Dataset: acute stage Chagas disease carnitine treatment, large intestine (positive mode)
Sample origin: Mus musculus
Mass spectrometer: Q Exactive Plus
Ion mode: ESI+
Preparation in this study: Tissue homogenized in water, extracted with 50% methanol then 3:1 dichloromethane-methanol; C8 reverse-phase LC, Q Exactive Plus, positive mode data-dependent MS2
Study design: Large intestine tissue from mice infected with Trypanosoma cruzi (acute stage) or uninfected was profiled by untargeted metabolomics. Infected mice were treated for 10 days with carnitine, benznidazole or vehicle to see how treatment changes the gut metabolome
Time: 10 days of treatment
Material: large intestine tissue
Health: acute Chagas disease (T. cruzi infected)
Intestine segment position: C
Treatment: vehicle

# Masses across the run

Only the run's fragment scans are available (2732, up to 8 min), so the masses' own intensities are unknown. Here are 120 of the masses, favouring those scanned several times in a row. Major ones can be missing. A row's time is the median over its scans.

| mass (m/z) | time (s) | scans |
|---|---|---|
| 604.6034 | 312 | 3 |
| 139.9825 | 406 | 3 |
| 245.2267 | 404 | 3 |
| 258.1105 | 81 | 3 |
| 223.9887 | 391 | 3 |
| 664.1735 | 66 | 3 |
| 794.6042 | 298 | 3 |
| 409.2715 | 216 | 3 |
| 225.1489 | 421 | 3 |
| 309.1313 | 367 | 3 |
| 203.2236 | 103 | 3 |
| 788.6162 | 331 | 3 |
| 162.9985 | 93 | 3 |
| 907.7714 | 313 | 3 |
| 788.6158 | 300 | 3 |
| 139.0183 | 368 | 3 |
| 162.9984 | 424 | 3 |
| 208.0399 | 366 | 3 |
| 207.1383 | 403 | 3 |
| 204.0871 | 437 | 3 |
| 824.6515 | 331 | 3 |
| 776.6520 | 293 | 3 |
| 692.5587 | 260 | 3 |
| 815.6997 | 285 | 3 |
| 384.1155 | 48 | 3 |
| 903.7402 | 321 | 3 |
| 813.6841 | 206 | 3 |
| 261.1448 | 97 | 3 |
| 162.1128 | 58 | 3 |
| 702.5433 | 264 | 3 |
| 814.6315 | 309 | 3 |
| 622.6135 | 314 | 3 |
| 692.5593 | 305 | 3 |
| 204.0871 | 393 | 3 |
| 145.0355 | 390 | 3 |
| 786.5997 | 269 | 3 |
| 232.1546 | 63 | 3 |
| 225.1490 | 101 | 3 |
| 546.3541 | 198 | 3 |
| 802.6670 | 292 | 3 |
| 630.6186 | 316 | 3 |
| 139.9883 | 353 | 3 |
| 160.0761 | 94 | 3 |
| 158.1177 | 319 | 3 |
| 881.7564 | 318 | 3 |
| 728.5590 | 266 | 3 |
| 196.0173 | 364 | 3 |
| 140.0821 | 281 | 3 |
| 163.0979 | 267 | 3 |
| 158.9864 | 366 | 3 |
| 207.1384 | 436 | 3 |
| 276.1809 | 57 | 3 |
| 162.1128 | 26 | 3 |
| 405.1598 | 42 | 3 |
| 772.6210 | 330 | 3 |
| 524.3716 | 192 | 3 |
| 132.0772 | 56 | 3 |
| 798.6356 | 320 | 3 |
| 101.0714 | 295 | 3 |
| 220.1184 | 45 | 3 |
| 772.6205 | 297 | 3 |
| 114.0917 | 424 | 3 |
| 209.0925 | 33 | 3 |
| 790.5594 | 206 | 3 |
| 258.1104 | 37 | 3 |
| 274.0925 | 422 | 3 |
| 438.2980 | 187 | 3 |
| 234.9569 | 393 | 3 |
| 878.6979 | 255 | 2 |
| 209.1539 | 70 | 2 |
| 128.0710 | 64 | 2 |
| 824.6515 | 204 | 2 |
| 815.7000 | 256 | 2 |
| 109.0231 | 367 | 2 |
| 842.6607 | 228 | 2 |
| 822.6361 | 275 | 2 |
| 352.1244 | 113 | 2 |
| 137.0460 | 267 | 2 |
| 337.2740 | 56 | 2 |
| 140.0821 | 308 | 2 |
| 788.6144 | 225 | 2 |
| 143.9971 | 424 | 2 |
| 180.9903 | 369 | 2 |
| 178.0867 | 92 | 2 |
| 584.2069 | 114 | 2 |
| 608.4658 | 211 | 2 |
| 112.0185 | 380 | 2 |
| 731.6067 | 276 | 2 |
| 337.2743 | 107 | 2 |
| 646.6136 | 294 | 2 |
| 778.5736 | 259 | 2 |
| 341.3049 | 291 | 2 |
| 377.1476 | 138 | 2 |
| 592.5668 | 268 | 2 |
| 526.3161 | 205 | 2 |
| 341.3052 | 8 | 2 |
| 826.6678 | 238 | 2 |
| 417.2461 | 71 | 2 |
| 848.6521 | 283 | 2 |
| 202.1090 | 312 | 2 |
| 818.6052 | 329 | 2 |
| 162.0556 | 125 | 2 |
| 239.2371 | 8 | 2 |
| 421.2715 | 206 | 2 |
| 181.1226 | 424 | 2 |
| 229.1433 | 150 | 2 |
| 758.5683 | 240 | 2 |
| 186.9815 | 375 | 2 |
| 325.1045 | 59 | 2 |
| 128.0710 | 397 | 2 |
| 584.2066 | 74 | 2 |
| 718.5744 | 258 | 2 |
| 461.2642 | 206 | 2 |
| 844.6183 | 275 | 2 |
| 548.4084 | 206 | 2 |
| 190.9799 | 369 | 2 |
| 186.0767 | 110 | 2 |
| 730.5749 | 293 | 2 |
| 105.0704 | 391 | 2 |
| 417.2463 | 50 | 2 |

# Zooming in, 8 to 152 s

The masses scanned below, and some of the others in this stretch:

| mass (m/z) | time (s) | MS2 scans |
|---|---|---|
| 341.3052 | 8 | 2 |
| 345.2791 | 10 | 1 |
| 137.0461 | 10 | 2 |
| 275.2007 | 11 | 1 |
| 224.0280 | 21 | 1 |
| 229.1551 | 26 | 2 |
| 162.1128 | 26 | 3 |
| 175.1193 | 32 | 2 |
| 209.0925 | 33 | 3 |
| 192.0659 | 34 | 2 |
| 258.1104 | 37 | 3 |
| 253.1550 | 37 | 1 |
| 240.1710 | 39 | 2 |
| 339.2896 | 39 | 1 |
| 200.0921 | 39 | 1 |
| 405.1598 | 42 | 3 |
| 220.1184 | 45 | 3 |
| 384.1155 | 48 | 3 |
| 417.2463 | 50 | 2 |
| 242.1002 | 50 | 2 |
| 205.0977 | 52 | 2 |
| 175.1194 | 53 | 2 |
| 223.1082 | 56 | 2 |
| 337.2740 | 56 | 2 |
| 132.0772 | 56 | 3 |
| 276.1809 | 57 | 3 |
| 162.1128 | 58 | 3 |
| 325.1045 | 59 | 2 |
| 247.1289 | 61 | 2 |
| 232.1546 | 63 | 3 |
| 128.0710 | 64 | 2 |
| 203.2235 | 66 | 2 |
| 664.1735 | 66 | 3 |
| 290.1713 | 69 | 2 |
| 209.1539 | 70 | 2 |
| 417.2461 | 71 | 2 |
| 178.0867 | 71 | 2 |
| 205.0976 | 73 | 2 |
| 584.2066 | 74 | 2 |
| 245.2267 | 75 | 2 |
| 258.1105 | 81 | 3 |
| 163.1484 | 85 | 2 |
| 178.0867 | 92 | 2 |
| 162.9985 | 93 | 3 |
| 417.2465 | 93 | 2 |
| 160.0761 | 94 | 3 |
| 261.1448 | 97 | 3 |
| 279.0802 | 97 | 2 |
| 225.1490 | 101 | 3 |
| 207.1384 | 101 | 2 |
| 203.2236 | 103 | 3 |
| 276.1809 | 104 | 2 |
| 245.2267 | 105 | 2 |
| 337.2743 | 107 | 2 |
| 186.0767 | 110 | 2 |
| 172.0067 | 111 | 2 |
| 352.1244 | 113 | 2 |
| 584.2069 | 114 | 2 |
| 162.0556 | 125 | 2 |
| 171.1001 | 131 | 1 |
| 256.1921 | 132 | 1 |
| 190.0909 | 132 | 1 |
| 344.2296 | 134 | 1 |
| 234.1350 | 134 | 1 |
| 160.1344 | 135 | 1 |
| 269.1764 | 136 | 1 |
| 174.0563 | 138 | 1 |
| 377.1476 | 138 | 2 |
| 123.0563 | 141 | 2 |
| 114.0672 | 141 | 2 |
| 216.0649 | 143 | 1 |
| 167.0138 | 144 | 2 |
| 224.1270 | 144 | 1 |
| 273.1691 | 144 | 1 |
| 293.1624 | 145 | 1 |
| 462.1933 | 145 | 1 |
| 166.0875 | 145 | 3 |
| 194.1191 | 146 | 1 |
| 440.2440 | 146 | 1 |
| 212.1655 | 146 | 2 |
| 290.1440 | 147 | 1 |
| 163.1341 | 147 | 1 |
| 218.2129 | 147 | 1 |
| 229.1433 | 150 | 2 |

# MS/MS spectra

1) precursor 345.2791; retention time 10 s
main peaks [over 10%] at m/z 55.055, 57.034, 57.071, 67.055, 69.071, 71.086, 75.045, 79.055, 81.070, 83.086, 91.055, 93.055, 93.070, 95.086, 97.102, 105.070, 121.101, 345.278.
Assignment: Ion formula probably C23H37O2+.

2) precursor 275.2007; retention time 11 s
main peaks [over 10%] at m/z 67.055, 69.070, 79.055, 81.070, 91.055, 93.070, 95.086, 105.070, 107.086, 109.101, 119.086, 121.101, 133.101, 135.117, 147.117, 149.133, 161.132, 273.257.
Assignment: Peaks explained: 95.086 C7H11+, 93.070 C7H9+, 81.070 C6H9+. The ion is C18H27O2+. Class: Fatty Acyls.

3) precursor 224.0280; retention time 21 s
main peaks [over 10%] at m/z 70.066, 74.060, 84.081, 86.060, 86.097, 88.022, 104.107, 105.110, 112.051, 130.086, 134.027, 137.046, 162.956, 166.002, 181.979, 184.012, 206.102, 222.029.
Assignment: Low-mass fragments fit 112.051 C4H6N3O+. No confident formula. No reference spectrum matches.

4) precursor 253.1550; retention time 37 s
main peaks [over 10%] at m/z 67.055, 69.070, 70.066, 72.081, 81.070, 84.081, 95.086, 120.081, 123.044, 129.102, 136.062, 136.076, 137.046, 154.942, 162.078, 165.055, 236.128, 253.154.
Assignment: Fragment formulas: 236.128 C13H18NO3+, 136.076 C8H10NO+, 123.044 C7H7O2+, 84.081 C5H10N+, 72.081 C4H10N+, 70.066 C4H8N+. Ion formula probably C13H21N2O3+.
Ranked candidates for C13H20N2O3 [M+H]+:
  NCCCCNC(Cc1ccc(O)cc1)C(=O)O 0.48
  N-(4-aminobutyl)-3-(3,4-dihydroxyphenyl)propanimidic acid, NCCCCNC(=O)CCc1ccc(O)c(O)c1 0.06
  NCCCCNC(=O)C(O)Cc1ccc(O)cc1 (in silico) 0.05
  other 0.41

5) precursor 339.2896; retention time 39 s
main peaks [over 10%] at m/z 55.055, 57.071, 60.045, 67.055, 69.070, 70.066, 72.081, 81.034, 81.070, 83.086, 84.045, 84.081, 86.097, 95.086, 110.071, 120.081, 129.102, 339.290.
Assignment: Low-mass fragments fit 120.081 C8H10N+, 84.081 C5H10N+, 84.045 C4H6NO+, 70.066 C4H8N+, 69.070 C5H9+. No confident formula. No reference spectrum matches.

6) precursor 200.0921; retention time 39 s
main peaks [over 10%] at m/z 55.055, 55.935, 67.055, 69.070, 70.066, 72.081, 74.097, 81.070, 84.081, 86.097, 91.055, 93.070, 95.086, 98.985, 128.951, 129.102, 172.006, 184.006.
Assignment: Assigned ions: 84.081 C5H10N+, 70.066 C4H8N+. The ion is C9H14NO4+.
Ranked candidates for C9H10O4 [M+NH4]+:
  4-O-Methylphloracetophenone, COc1cc(O)c(C(C)=O)c(O)c1 0.28
  other 0.72

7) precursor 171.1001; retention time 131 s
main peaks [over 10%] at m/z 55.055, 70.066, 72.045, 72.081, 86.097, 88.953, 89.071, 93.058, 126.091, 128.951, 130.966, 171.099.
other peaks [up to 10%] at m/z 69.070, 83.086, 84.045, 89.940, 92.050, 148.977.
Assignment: Low-mass fragments fit 83.086 C6H11+. No confident formula. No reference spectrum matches.

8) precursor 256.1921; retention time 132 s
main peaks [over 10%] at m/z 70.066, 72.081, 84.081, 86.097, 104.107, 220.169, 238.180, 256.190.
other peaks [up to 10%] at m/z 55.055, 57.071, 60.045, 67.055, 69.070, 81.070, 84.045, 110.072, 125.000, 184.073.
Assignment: Ion formula probably C14H26NO3+. This scan alone may not settle the call.

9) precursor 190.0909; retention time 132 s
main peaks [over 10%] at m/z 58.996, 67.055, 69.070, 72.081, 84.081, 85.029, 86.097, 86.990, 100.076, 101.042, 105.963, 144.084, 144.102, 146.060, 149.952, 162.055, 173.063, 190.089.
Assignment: C8H16NO2S+; most likely C8H15NO2S as [M+H]+. No structure assigned. Class: Carboxylic acids and derivatives.

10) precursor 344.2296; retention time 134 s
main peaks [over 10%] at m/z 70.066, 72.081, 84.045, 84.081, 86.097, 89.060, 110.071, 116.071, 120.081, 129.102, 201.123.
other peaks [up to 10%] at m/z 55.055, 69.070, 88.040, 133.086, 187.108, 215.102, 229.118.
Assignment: Assigned product ions: 89.060 C4H9O2+, 69.070 C5H9+, 55.055 C4H7+. Ion formula probably C14H34NO8+.

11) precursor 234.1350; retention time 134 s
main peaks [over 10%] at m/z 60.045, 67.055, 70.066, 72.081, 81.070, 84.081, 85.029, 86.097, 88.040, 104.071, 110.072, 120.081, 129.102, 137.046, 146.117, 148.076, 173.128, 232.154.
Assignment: Precursor loses C6H10O5 to 72.081. C10H20NO5+; most likely C10H19NO5 as [M+H]+. No structure assigned. This scan alone may not settle the call.
Ranked candidates for C10H19NO5 [M+H]+:
  Methyl pantothenate, COC(=O)CCNC(=O)C(O)C(C)(C)CO 0.45
  other 0.55

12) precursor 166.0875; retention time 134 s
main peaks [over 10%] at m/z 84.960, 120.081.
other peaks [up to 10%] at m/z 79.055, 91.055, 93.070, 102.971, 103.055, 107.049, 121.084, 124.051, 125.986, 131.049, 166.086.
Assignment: Peaks explained: 120.081 C8H10N+, 103.055 C8H7+. Tentatively Phenylalanine, NC(Cc1ccccc1)C(=O)O (C9H11NO2, [M+H]+).
Ranked candidates for C9H11NO2 [M+H]+:
  Phenylalanine, NC(Cc1ccccc1)C(=O)O 0.56
  other 0.44

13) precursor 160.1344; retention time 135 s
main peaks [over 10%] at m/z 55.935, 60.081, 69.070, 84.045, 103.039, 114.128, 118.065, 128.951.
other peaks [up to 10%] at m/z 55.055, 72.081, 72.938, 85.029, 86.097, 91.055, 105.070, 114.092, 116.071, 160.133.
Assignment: Peaks explained: 114.128 C7H16N+, 84.045 C4H6NO+, 72.081 C4H10N+, 69.070 C5H9+, 60.081 C3H10N+, 55.055 C4H7+. The ion is C8H18NO2+. Class: Carboxylic acids and derivatives.

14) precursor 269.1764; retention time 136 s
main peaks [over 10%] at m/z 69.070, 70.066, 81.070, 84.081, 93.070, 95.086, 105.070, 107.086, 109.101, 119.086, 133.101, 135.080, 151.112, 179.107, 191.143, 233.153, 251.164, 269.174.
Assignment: Low-mass fragments fit 133.101 C10H13+, 107.086 C8H11+, 95.086 C7H11+, 93.070 C7H9+, 81.070 C6H9+. No confident formula. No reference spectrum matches.

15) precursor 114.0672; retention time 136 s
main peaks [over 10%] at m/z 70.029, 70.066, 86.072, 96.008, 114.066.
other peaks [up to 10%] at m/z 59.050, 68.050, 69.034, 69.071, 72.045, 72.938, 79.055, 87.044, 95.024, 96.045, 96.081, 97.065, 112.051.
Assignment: Precursor loses CO to 86.072. Low-mass fragments fit 72.045 C3H6NO+, 70.066 C4H8N+, 70.029 C3H4NO+, 69.071 C5H9+, 68.050 C4H6N+. No confident formula. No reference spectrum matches.

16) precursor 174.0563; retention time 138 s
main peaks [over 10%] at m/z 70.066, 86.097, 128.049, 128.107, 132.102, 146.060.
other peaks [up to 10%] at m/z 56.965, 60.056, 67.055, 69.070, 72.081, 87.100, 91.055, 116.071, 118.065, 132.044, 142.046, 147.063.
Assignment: Peaks explained: 146.060 C9H8NO+, 132.044 C8H6NO+, 128.049 C9H6N+. The ion is C10H8NO2+.
Ranked candidates:
  N-Phenylmaleimide, O=C1C=CC(=O)N1c1ccccc1 as [M+H]+ 0.09
  (2-oxo-2,3-dihydro-1H-indol-3-yl)acetic acid, O=C(O)CC1C(O)=Nc2ccccc21 as [M+H-H2O]+ 0.06
  other 0.85

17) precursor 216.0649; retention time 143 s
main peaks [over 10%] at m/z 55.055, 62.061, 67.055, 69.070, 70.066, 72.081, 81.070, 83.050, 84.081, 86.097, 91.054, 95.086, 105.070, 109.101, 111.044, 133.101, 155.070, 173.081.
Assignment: Low-mass fragments fit 83.050 C5H7O+, 72.081 C4H10N+, 70.066 C4H8N+, 62.061 C2H8NO+, 55.055 C4H7+. No confident formula. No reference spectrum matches.

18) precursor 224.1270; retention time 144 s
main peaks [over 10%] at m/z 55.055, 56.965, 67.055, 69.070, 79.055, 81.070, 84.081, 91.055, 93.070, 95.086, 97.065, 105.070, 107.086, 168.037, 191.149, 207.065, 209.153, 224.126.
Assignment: Low-mass fragments fit 97.065 C6H9O+, 95.086 C7H11+, 84.081 C5H10N+, 81.070 C6H9+, 67.055 C5H7+. No confident formula. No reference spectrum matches.

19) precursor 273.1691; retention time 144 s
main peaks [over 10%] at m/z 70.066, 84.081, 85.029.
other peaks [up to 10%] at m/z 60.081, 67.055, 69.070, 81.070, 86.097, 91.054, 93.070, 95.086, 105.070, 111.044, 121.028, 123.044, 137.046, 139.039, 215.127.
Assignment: Low-mass fragments fit 95.086 C7H11+, 85.029 C4H5O2+, 84.081 C5H10N+, 70.066 C4H8N+, 60.081 C3H10N+. No confident formula. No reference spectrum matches.

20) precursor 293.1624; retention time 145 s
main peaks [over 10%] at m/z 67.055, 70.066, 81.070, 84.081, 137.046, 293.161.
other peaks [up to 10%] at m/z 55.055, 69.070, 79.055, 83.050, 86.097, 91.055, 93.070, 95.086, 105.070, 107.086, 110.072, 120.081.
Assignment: Low-mass fragments fit 84.081 C5H10N+, 81.070 C6H9+, 70.066 C4H8N+, 69.070 C5H9+, 67.055 C5H7+. No confident formula. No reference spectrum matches.

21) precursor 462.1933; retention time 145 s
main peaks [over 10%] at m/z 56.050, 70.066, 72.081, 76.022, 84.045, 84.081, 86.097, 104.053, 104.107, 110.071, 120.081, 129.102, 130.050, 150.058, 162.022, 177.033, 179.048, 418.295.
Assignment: Ion formula probably C19H32N3O8S+. This scan alone may not settle the call.

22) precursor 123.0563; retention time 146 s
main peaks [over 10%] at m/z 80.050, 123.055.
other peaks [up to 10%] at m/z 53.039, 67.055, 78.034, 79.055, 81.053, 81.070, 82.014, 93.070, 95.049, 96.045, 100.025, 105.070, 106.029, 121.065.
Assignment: Precursor loses HCN to 96.045, HNCO to 80.050, CH3NO to 78.034. Low-mass fragments fit 96.045 C5H6NO+, 95.049 C6H7O+, 80.050 C5H6N+, 78.034 C5H4N+. No confident formula. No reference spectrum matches.

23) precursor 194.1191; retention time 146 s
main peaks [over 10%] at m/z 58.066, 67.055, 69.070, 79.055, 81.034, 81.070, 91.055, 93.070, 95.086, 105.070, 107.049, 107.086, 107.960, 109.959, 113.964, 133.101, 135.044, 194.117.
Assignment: Low-mass fragments fit 107.049 C7H7O+, 91.055 C7H7+, 81.070 C6H9+, 69.070 C5H9+, 58.066 C3H8N+. No confident formula. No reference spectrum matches.

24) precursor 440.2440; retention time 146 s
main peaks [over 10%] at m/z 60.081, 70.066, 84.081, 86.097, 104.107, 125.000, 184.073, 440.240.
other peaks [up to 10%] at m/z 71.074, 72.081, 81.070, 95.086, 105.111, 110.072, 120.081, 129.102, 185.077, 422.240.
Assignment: Fragment formulas: 184.073 C5H15NO4P+, 125.000 C2H6O4P+, 104.107 C5H14NO+, 86.097 C5H12N+, 84.081 C5H10N+, 70.066 C4H8N+. Tentatively the lipid PC 11:0 (C19H38NO8P, [M+H]+).

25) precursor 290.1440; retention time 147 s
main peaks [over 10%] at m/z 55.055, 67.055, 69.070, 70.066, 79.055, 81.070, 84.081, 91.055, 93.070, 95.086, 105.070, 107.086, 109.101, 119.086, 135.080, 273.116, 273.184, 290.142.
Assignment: Fragments: 93.070 C7H9+, 81.070 C6H9+. Ion formula probably C13H24NO4S+.

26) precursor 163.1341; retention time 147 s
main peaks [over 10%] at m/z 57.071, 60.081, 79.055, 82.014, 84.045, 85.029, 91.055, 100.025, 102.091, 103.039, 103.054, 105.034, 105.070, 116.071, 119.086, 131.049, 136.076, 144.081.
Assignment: Low-mass fragments fit 119.086 C9H11+, 105.070 C8H9+, 91.055 C7H7+, 57.071 C4H9+. No confident formula. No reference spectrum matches.

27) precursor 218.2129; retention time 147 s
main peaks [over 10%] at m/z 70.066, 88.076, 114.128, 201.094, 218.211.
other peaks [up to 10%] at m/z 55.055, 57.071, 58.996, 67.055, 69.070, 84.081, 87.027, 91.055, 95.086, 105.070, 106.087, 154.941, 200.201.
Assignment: The ion is C12H28NO2+. This scan alone may not settle the call.

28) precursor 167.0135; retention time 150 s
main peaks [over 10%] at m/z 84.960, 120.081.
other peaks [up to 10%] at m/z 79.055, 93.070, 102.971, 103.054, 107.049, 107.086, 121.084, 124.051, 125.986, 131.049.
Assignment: Reads as calcium adduct ion (CaC5H7N2O2+). This scan alone may not settle the call.

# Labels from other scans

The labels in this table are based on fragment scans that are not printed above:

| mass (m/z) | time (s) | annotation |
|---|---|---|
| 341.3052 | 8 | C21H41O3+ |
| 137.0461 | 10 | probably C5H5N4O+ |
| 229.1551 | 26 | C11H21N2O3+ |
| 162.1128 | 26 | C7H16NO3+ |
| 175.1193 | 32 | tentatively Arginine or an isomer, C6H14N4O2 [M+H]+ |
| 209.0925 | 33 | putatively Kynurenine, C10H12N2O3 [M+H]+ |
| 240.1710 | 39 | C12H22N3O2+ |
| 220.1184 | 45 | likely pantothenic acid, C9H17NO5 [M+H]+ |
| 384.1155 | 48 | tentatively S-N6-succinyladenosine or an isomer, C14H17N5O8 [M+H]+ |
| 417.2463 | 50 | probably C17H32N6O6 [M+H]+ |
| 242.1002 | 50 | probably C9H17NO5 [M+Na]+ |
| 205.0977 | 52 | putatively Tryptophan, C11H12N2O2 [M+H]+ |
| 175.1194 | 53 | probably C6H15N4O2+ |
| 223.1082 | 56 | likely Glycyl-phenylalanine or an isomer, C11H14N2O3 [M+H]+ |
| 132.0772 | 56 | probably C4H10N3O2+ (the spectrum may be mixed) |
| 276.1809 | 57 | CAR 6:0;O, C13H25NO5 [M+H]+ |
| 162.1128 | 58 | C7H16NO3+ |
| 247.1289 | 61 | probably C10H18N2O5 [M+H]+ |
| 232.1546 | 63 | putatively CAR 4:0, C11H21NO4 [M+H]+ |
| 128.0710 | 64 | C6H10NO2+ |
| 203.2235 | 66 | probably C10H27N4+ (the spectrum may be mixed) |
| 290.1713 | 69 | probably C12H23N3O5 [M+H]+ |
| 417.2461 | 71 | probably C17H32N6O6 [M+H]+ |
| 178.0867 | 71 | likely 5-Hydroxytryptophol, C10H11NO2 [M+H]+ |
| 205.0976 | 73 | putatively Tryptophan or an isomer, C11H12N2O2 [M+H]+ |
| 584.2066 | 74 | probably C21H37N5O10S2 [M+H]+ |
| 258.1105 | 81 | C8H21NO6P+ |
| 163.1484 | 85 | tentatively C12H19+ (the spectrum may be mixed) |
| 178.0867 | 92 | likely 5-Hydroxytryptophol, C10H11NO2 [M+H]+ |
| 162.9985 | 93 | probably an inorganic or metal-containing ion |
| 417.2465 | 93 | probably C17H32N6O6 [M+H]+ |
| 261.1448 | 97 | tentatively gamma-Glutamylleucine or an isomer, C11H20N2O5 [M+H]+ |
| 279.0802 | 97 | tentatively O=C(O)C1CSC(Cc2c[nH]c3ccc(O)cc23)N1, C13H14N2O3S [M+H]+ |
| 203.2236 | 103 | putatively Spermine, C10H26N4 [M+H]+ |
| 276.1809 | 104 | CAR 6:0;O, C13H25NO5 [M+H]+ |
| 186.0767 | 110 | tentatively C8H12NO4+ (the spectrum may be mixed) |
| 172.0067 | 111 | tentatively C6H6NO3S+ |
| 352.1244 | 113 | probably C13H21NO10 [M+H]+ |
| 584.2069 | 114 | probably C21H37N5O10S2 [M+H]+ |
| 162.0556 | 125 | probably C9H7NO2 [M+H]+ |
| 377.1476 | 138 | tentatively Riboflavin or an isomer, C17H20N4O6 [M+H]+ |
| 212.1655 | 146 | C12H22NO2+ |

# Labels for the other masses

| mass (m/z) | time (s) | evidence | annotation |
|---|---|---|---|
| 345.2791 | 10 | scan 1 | tentatively C23H37O2+ |
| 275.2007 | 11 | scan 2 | C18H27O2+ |
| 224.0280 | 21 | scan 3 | unknown |
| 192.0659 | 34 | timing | probably [M+H-NH3]+ of the molecule that gives 209.0925 (putatively Kynurenine) |
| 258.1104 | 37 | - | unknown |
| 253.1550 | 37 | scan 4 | tentatively C13H21N2O3+ |
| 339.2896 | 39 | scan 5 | unknown |
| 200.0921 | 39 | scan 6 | C9H14NO4+ |
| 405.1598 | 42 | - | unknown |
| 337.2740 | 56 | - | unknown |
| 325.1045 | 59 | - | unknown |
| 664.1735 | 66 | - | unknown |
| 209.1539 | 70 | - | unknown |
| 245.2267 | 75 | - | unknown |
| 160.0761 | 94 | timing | probably [M+H-H2O]+ of the molecule that gives 178.0867 (likely 5-Hydroxytryptophol) |
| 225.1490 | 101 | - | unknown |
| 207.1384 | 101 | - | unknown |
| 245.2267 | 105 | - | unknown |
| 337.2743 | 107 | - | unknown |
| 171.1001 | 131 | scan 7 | unknown |
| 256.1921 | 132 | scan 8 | tentatively C14H26NO3+ |
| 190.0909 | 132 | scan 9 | probably C8H15NO2S [M+H]+ |
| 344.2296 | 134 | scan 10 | tentatively C14H34NO8+ |
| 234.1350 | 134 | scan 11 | probably C10H19NO5 [M+H]+ |
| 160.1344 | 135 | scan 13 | C8H18NO2+ |
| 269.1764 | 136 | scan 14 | unknown |
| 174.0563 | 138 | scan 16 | C10H8NO2+ |
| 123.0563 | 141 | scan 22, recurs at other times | unknown (perhaps background, or a peak's tail) |
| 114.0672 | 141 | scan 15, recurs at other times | unknown (perhaps background, or a peak's tail) |
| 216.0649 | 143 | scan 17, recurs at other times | unknown (perhaps background, or a peak's tail) |
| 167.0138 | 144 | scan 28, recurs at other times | probably a calcium adduct ion (perhaps background, or a peak's tail) |
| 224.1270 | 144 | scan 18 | unknown |
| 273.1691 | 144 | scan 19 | unknown |
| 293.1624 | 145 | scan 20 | unknown |
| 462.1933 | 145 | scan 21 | tentatively C19H32N3O8S+ |
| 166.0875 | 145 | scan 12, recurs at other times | tentatively Phenylalanine, C9H11NO2 [M+H]+ (perhaps background, or a peak's tail) |
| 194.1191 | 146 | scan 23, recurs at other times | unknown (perhaps background, or a peak's tail) |
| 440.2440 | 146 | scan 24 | tentatively PC 11:0, C19H38NO8P [M+H]+ |
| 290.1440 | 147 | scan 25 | tentatively C13H24NO4S+ |
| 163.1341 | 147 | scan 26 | unknown |
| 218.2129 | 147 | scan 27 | probably C12H28NO2+ |
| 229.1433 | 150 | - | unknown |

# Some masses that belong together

- At 33 s, 2 masses probably come from one molecule, putatively Kynurenine (C10H12N2O3): 209.0925 [M+H]+ and 192.0659 [M+H-NH3]+.
- At 92 s, 2 masses probably come from one molecule, likely 5-Hydroxytryptophol (C10H11NO2): 178.0867 [M+H]+ and 160.0761 [M+H-H2O]+.